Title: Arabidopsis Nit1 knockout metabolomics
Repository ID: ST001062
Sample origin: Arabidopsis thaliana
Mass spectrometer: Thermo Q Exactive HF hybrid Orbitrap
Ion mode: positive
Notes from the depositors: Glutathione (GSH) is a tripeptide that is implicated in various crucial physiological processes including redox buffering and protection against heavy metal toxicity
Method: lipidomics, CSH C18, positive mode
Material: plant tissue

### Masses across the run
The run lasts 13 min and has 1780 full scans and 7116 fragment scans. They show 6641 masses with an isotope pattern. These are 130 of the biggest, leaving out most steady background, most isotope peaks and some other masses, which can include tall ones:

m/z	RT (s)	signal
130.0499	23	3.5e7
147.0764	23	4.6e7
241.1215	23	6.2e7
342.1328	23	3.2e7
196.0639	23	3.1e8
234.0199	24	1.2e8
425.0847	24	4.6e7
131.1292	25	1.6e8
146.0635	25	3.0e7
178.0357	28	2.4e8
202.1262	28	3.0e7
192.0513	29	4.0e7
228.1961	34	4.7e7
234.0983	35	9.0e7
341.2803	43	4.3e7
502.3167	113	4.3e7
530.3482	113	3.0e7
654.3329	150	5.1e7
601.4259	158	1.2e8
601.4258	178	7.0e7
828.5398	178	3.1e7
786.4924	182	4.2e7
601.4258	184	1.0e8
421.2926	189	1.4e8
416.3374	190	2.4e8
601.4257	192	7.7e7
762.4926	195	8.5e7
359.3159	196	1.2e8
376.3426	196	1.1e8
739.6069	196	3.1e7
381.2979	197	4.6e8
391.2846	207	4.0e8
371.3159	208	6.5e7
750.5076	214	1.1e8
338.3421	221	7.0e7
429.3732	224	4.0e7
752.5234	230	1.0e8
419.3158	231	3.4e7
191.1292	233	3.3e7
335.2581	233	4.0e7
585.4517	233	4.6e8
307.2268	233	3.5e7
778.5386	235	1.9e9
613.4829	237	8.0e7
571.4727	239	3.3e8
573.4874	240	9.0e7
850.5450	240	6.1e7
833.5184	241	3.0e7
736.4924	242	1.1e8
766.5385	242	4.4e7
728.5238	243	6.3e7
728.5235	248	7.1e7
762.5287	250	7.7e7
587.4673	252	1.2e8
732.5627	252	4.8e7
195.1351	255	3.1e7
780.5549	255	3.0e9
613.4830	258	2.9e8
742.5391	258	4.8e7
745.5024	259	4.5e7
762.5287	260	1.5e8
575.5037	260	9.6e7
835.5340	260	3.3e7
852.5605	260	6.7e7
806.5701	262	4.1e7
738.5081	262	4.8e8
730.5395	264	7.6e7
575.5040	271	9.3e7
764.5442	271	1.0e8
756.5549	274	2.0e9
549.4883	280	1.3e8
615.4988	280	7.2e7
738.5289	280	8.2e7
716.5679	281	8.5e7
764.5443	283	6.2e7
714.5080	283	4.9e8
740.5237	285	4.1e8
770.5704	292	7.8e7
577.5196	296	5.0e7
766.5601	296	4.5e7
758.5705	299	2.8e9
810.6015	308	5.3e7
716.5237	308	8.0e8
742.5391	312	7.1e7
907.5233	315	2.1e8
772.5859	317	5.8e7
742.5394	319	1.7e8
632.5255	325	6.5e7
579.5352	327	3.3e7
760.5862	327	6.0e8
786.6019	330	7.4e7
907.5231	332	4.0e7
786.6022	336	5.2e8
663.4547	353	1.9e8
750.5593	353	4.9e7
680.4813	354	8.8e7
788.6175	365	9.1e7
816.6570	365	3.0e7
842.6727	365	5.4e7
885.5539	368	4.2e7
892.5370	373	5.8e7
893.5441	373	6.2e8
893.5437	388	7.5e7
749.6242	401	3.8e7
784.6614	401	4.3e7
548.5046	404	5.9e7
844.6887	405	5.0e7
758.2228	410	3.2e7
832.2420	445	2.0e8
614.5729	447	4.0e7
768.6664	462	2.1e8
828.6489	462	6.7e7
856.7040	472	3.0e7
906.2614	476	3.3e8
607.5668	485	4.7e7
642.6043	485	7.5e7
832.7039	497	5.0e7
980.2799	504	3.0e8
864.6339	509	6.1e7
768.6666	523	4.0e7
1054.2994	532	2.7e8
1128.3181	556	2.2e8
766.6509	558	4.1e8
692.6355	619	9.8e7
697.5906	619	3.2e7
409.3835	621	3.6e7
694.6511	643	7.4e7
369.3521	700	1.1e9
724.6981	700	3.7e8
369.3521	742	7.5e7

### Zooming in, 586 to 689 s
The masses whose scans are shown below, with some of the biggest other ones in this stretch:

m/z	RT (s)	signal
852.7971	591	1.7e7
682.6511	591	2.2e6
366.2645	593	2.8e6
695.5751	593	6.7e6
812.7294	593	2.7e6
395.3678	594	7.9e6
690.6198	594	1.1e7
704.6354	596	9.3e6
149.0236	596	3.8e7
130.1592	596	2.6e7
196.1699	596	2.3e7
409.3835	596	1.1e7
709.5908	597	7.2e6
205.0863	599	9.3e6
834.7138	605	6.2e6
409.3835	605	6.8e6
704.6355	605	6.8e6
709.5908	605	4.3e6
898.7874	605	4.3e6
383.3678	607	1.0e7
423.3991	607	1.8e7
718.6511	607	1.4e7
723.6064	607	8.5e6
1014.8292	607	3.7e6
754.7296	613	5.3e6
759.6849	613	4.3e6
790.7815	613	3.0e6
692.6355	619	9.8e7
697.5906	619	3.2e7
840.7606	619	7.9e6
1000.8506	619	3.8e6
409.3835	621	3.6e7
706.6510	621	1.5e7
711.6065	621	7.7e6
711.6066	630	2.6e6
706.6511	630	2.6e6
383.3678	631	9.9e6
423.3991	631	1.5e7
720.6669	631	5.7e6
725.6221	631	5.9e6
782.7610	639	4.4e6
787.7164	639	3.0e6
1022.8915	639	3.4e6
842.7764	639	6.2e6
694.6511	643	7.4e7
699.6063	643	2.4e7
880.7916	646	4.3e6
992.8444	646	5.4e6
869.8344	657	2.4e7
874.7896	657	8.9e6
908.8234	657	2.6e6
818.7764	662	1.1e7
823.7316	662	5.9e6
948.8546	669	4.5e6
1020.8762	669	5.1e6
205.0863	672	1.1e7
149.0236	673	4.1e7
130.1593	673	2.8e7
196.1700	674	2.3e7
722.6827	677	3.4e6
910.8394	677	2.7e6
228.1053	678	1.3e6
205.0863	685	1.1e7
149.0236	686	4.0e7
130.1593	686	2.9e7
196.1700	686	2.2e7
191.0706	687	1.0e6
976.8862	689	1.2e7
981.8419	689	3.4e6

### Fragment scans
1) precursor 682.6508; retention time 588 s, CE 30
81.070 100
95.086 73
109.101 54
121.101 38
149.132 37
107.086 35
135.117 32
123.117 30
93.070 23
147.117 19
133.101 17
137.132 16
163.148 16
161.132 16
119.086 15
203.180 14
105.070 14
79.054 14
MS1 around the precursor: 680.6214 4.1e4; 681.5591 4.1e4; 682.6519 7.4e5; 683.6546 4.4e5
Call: C46H84NO2+; most likely C46H80O2 as [M+NH4]+. No structure assigned.
Annotated peaks:
- m/z 79.054 C6H7+
- m/z 81.070 C6H9+
- m/z 93.070 C7H9+
- m/z 95.086 C7H11+
- m/z 105.070 C8H9+
- m/z 107.086 C8H11+
- m/z 109.101 C8H13+
- m/z 119.086 C9H11+
- m/z 121.101 C9H13+
- m/z 123.117 C9H15+
- m/z 133.101 C10H13+
- m/z 135.117 C10H15+
- m/z 137.132 C10H17+
- m/z 147.117 C11H15+
- m/z 149.132 C11H17+
- m/z 161.132 C12H17+
- m/z 163.148 C12H19+
- m/z 203.180 C15H23+

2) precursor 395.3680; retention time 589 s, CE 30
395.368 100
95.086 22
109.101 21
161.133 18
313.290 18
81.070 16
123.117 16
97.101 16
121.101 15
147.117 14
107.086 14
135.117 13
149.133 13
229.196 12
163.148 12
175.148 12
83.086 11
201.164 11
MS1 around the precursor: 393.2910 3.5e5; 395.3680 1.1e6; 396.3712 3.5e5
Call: Composition C29H47+; not identified further. Likely class: Steroids and steroid derivatives. May be an in-source fragment.
Annotated peaks:
- m/z 81.070 C6H9+
- m/z 83.086 C6H11+
- m/z 95.086 C7H11+
- m/z 97.101 C7H13+
- m/z 107.086 C8H11+
- m/z 109.101 C8H13+
- m/z 121.101 C9H13+
- m/z 123.117 C9H15+
- m/z 135.117 C10H15+
- m/z 147.117 C11H15+
- m/z 149.133 C11H17+
- m/z 161.133 C12H17+
- m/z 163.148 C12H19+
- m/z 175.148 C13H19+
- m/z 201.164 C15H21+
- m/z 229.196 C17H25+
- m/z 313.290 C23H37+
- m/z 395.368 C29H47+ (precursor)

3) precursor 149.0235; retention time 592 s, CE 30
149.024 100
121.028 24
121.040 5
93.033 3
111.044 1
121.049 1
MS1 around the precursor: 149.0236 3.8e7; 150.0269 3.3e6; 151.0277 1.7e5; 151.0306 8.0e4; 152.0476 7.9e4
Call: Composition C8H5O3+; not identified further.
Annotated peaks:
- m/z 93.033 C6H5O+
- m/z 121.028 C7H5O2+
- m/z 149.024 C8H5O3+ (precursor)

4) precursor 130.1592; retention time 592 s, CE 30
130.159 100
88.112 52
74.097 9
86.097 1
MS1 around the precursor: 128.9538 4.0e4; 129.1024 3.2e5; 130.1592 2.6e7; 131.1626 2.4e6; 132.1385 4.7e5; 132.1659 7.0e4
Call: Composition C8H20N+; not identified further. Likely class: Organonitrogen compounds.
Annotated peaks:
- m/z 74.097 C4H12N+
- m/z 88.112 C5H14N+
- m/z 130.159 C8H20N+ (precursor)

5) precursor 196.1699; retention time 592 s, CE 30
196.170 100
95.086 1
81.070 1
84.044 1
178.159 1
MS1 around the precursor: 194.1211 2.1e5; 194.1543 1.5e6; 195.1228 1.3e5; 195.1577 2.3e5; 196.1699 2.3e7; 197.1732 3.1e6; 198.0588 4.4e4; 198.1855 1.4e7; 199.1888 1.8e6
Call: Composition C12H22NO+; not identified further.
Annotated peaks:
- m/z 81.070 C6H9+
- m/z 84.044 C4H6NO+
- m/z 95.086 C7H11+
- m/z 178.159 C12H20N+
- m/z 196.170 C12H22NO+ (precursor)

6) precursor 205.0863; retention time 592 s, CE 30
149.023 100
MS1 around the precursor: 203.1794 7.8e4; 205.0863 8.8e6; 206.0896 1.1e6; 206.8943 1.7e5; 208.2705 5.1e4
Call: Composition C12H13O3+; not identified further.
Annotated peaks:
- m/z 149.023 C8H5O3+

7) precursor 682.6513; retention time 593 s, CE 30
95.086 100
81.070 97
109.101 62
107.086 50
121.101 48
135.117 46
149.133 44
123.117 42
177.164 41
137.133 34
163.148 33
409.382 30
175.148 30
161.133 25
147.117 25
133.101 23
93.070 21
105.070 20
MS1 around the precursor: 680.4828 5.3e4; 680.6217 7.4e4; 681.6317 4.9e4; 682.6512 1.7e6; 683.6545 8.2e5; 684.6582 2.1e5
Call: C46H84NO2+; most likely C46H80O2 as [M+NH4]+. No structure assigned.
Annotated peaks:
- m/z 81.070 C6H9+
- m/z 93.070 C7H9+
- m/z 95.086 C7H11+
- m/z 105.070 C8H9+
- m/z 107.086 C8H11+
- m/z 109.101 C8H13+
- m/z 121.101 C9H13+
- m/z 123.117 C9H15+
- m/z 133.101 C10H13+
- m/z 135.117 C10H15+
- m/z 137.133 C10H17+
- m/z 147.117 C11H15+
- m/z 149.133 C11H17+
- m/z 161.133 C12H17+
- m/z 163.148 C12H19+
- m/z 175.148 C13H19+
- m/z 177.164 C13H21+
- m/z 409.382 C30H49+

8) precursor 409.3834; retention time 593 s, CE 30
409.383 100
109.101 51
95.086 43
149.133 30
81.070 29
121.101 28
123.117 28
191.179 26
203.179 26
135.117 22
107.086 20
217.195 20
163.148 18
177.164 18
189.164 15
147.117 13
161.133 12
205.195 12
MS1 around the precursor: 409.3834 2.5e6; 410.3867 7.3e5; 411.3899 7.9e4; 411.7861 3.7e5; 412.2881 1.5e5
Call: Composition C30H49+; not identified further.
Annotated peaks:
- m/z 81.070 C6H9+
- m/z 95.086 C7H11+
- m/z 107.086 C8H11+
- m/z 109.101 C8H13+
- m/z 121.101 C9H13+
- m/z 123.117 C9H15+
- m/z 135.117 C10H15+
- m/z 147.117 C11H15+
- m/z 149.133 C11H17+
- m/z 161.133 C12H17+
- m/z 163.148 C12H19+
- m/z 177.164 C13H21+
- m/z 189.164 C14H21+
- m/z 191.179 C14H23+
- m/z 203.179 C15H23+
- m/z 205.195 C15H25+
- m/z 217.195 C16H25+
- m/z 409.383 C30H49+ (precursor)

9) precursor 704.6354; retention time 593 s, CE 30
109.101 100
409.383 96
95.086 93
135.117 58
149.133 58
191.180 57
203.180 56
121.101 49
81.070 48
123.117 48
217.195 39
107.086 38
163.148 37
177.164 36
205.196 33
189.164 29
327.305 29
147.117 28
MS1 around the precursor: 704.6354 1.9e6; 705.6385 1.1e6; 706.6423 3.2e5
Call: C48H82NO2+; most likely C48H78O2 as [M+NH4]+. No structure assigned.
Annotated peaks:
- m/z 81.070 C6H9+
- m/z 95.086 C7H11+
- m/z 107.086 C8H11+
- m/z 109.101 C8H13+
- m/z 121.101 C9H13+
- m/z 123.117 C9H15+
- m/z 135.117 C10H15+
- m/z 147.117 C11H15+
- m/z 149.133 C11H17+
- m/z 163.148 C12H19+
- m/z 177.164 C13H21+
- m/z 189.164 C14H21+
- m/z 191.180 C14H23+
- m/z 203.180 C15H23+
- m/z 205.196 C15H25+
- m/z 217.195 C16H25+
- m/z 327.305 C24H39+
- m/z 409.383 C30H49+
Chance of each structure for C48H78O2 [M+NH4]+:
- CCC=CCC=CCC=CCCCCCCCC(=O)OC1CCC23CC24CCC2(C)C(C(C)CCC=C(C)C)CCC2(C)C4CCC3C1(C)C (0.11)
- C=C(C)C1CCC2(C)CCC3(C)C(CCC4C5(C)CCC(OC(=O)CCCCCCCC=CCC=CCC=CCC)C(C)(C)C5CCC43C)C12 (0.11)
- CCC=CCC=CCC=CCCCCCCCC(=O)OC1CCC2(C)C3=C(CCC2C1(C)C)C1(C)CCC(C(C)CCC=C(C)C)C1(C)CC3 (0.08)
- other (0.70)

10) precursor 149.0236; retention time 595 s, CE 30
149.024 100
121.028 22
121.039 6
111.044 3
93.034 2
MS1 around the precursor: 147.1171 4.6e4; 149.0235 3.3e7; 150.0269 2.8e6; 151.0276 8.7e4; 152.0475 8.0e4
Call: Composition C8H5O3+; not identified further.
Annotated peaks:
- m/z 93.034 C6H5O+
- m/z 121.028 C7H5O2+
- m/z 149.024 C8H5O3+ (precursor)

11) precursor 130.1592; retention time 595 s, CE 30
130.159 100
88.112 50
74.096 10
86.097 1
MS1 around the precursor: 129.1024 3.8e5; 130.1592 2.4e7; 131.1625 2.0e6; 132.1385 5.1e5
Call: Composition C8H20N+; not identified further. Likely class: Organonitrogen compounds.
Annotated peaks:
- m/z 74.096 C4H12N+
- m/z 88.112 C5H14N+
- m/z 130.159 C8H20N+ (precursor)

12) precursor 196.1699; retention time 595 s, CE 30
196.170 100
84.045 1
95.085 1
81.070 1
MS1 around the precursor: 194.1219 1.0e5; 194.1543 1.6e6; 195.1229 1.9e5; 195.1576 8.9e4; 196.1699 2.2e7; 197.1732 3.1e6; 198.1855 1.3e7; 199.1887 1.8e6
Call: Composition C12H22NO+; not identified further.
Annotated peaks:
- m/z 81.070 C6H9+
- m/z 84.045 C4H6NO+
- m/z 95.085 C7H11+
- m/z 196.170 C12H22NO+ (precursor)

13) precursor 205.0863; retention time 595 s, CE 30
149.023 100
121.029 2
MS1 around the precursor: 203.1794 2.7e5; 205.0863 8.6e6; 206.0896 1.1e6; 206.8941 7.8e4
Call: Composition C12H13O3+; not identified further.
Annotated peaks:
- m/z 149.023 C8H5O3+

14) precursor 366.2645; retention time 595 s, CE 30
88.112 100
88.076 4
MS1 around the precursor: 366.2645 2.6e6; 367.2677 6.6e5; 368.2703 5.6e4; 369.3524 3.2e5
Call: Best ion formula, uncertain: C21H36NO4+.
Annotated peaks:
- m/z 88.076 C4H10NO+
- m/z 88.112 C5H14N+

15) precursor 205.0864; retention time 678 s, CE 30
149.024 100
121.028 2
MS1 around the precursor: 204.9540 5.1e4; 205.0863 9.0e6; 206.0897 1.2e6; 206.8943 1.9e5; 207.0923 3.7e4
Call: Composition C12H13O3+; not identified further.
Annotated peaks:
- m/z 149.024 C8H5O3+

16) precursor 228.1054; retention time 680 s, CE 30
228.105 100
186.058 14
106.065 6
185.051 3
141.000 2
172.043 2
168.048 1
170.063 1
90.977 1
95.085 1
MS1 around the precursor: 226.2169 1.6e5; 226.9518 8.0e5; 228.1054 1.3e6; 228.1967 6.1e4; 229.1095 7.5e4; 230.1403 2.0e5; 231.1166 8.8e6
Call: C11H18NO2S+ fits the precursor's mass; [M+H]+ of C11H17NO2S. Structure not assigned.
Annotated peaks:
- m/z 106.065 C7H8N+
- m/z 141.000 C6H5O2S+
- m/z 168.048 C8H10NOS+
- m/z 170.063 C8H12NOS+
- m/z 172.043 C7H10NO2S+
- m/z 185.051 C8H11NO2S+•
- m/z 186.058 C8H12NO2S+
- m/z 228.105 C11H18NO2S+ (precursor)

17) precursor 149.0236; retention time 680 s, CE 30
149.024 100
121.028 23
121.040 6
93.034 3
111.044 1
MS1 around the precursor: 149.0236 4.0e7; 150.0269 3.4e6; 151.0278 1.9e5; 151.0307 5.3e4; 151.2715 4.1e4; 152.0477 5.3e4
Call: Composition C8H5O3+; not identified further.
Annotated peaks:
- m/z 93.034 C6H5O+
- m/z 121.028 C7H5O2+
- m/z 149.024 C8H5O3+ (precursor)

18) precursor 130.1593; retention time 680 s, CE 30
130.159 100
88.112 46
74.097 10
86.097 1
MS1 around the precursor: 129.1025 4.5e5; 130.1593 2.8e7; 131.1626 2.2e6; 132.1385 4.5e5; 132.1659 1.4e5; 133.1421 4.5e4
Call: Composition C8H20N+; not identified further. Likely class: Organonitrogen compounds.
Annotated peaks:
- m/z 74.097 C4H12N+
- m/z 88.112 C5H14N+
- m/z 130.159 C8H20N+ (precursor)

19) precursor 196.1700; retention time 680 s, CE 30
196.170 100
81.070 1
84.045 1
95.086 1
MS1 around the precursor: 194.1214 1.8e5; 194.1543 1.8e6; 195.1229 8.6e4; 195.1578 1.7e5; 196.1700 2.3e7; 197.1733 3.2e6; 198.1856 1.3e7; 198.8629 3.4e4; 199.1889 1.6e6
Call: Composition C12H22NO+; not identified further.
Annotated peaks:
- m/z 81.070 C6H9+
- m/z 84.045 C4H6NO+
- m/z 95.086 C7H11+
- m/z 196.170 C12H22NO+ (precursor)

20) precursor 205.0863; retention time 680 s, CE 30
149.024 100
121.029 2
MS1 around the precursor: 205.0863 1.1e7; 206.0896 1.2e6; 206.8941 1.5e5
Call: Composition C12H13O3+; not identified further.
Annotated peaks:
- m/z 149.024 C8H5O3+

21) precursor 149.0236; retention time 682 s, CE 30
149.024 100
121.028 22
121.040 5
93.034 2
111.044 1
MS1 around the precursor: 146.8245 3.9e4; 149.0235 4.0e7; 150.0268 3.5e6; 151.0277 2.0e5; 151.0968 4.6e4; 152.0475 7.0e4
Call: Composition C8H5O3+; not identified further.
Annotated peaks:
- m/z 93.034 C6H5O+
- m/z 121.028 C7H5O2+
- m/z 149.024 C8H5O3+ (precursor)

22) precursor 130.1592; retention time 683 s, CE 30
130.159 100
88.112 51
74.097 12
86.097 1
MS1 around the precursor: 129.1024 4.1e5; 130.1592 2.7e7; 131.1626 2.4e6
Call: Composition C8H20N+; not identified further. Likely class: Organonitrogen compounds.
Annotated peaks:
- m/z 74.097 C4H12N+
- m/z 88.112 C5H14N+
- m/z 130.159 C8H20N+ (precursor)

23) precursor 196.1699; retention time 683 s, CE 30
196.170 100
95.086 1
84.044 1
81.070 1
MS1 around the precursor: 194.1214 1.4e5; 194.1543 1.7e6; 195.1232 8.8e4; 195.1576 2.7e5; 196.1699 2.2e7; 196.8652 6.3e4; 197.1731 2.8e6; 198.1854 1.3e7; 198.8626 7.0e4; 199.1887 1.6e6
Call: Composition C12H22NO+; not identified further.
Annotated peaks:
- m/z 81.070 C6H9+
- m/z 84.044 C4H6NO+
- m/z 95.086 C7H11+
- m/z 196.170 C12H22NO+ (precursor)

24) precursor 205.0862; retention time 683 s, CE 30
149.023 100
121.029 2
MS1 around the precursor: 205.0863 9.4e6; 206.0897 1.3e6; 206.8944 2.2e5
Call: Composition C12H13O3+; not identified further.
Annotated peaks:
- m/z 149.023 C8H5O3+
Chance of each structure:
- 4-acetyl-2-prop-2-enoxybenzaldehyde, C=CCOc1cc(C(C)=O)ccc1C=O as [M+H]+ (0.06)
- Monobutyl phthalate, CCCCOC(=O)c1ccccc1C(=O)O as [M+H-H2O]+ (0.04)
- other (0.90)

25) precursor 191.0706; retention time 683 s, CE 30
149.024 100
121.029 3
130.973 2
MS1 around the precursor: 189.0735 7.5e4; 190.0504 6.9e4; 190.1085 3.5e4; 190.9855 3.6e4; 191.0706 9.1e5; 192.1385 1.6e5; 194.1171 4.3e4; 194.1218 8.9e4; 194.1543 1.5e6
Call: Composition C11H11O3+; not identified further.
Annotated peaks:
- m/z 149.024 C8H5O3+
Chance of each structure for C11H12O4 [M+H-H2O]+:
- 2-propoxycarbonylbenzoic acid, CCCOC(=O)c1ccccc1C(=O)O (0.30)
- other (0.70)

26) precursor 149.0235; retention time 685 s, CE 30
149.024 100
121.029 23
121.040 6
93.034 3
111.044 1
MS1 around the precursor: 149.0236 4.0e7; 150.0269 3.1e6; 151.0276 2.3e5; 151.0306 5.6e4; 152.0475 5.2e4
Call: Composition C8H5O3+; not identified further.
Annotated peaks:
- m/z 93.034 C6H5O+
- m/z 121.029 C7H5O2+
- m/z 149.024 C8H5O3+ (precursor)

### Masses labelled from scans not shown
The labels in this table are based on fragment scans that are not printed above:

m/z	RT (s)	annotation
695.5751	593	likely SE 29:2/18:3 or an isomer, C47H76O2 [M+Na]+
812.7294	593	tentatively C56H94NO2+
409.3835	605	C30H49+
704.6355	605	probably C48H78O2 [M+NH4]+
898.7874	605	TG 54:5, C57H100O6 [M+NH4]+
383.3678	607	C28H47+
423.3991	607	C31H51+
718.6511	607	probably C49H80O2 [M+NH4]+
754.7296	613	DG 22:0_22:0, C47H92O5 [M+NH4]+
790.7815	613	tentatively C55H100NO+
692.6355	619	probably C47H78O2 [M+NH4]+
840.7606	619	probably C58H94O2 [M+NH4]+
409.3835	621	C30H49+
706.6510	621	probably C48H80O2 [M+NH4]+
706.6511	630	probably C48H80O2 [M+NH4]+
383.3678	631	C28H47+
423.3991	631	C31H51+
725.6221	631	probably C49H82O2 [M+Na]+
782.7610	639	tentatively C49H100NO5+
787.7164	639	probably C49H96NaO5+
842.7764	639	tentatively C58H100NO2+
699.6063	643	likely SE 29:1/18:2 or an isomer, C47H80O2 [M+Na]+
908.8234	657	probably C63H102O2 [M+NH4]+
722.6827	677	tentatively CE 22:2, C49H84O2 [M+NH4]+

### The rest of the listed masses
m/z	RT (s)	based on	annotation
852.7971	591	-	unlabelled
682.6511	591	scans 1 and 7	probably C46H80O2 [M+NH4]+
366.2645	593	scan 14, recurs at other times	tentatively C21H36NO4+ (perhaps background, or a peak's tail)
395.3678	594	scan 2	C29H47+
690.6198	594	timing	probably [M+NH4]+ of the molecule that gives 695.5751 (likely SE 29:2/18:3 or an isomer)
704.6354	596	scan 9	probably C48H78O2 [M+NH4]+
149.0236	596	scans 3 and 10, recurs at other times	C8H5O3+ (perhaps background, or a peak's tail)
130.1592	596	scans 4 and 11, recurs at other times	C8H20N+ (perhaps background, or a peak's tail)
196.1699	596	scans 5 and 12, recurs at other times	C12H22NO+ (perhaps background, or a peak's tail)
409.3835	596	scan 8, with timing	C30H49+, probably an in-source fragment of the molecule that gives 704.6354 (C48H78O2)
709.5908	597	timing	probably [M+Na]+ of the molecule that gives 704.6354 (C48H78O2)
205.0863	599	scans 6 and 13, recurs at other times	C12H13O3+ (perhaps background, or a peak's tail)
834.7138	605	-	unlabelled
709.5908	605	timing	probably [M+Na]+ of the molecule that gives 704.6355 (C48H78O2)
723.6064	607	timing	probably [M+Na]+ of the molecule that gives 718.6511 (C49H80O2)
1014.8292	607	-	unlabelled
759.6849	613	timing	probably [M+Na]+ of the molecule that gives 754.7296 (DG 22:0_22:0)
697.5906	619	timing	probably [M+Na]+ of the molecule that gives 692.6355 (C47H78O2)
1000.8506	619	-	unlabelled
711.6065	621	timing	probably [M+Na]+ of the molecule that gives 706.6510 (C48H80O2)
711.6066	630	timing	probably [M+Na]+ of the molecule that gives 706.6511 (C48H80O2)
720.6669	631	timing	probably [M+NH4]+ of the molecule that gives 725.6221 (C49H82O2)
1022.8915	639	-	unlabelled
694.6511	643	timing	probably [M+NH4]+ of the molecule that gives 699.6063 (likely SE 29:1/18:2 or an isomer)
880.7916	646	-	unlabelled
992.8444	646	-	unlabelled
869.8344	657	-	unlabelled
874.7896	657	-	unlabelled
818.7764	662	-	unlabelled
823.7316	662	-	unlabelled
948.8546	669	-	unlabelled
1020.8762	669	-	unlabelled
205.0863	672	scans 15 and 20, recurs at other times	C12H13O3+ (perhaps background, or a peak's tail)
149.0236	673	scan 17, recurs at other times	C8H5O3+ (perhaps background, or a peak's tail)
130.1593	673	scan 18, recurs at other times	C8H20N+ (perhaps background, or a peak's tail)
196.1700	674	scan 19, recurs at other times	C12H22NO+ (perhaps background, or a peak's tail)
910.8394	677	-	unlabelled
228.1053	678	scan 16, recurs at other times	probably C11H17NO2S [M+H]+ (perhaps background, or a peak's tail)
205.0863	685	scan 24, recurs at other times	C12H13O3+ (perhaps background, or a peak's tail)
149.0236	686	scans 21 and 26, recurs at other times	C8H5O3+ (perhaps background, or a peak's tail)
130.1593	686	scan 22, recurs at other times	C8H20N+ (perhaps background, or a peak's tail)
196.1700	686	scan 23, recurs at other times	C12H22NO+ (perhaps background, or a peak's tail)
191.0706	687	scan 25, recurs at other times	C11H11O3+ (perhaps background, or a peak's tail)
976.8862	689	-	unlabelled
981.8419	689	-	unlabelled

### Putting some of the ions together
- At 593 s, 2 masses probably come from one molecule, likely SE 29:2/18:3 or an isomer (C47H76O2): 695.5751 [M+Na]+ and 690.6198 [M+NH4]+.
- At 596 s, 3 masses probably come from one molecule, C48H78O2: 704.6354 [M+NH4]+, 709.5908 [M+Na]+ and 409.3835 fragment.
- At 605 s, 2 masses probably come from one molecule, C48H78O2: 704.6355 [M+NH4]+ and 709.5908 [M+Na]+.
- At 607 s, 2 masses probably come from one molecule, C49H80O2: 718.6511 [M+NH4]+ and 723.6064 [M+Na]+.
- At 613 s, 2 masses probably come from one molecule, DG 22:0_22:0 (C47H92O5): 754.7296 [M+NH4]+ and 759.6849 [M+Na]+.
- At 619 s, 2 masses probably come from one molecule, C47H78O2: 692.6355 [M+NH4]+ and 697.5906 [M+Na]+.
- At 621 s, 2 masses probably come from one molecule, C48H80O2: 706.6510 [M+NH4]+ and 711.6065 [M+Na]+.
- At 630 s, 2 masses probably come from one molecule, C48H80O2: 706.6511 [M+NH4]+ and 711.6066 [M+Na]+.
- At 631 s, 2 masses probably come from one molecule, C49H82O2: 725.6221 [M+Na]+ and 720.6669 [M+NH4]+.
- At 643 s, 2 masses probably come from one molecule, likely SE 29:1/18:2 or an isomer (C47H80O2): 699.6063 [M+Na]+ and 694.6511 [M+NH4]+.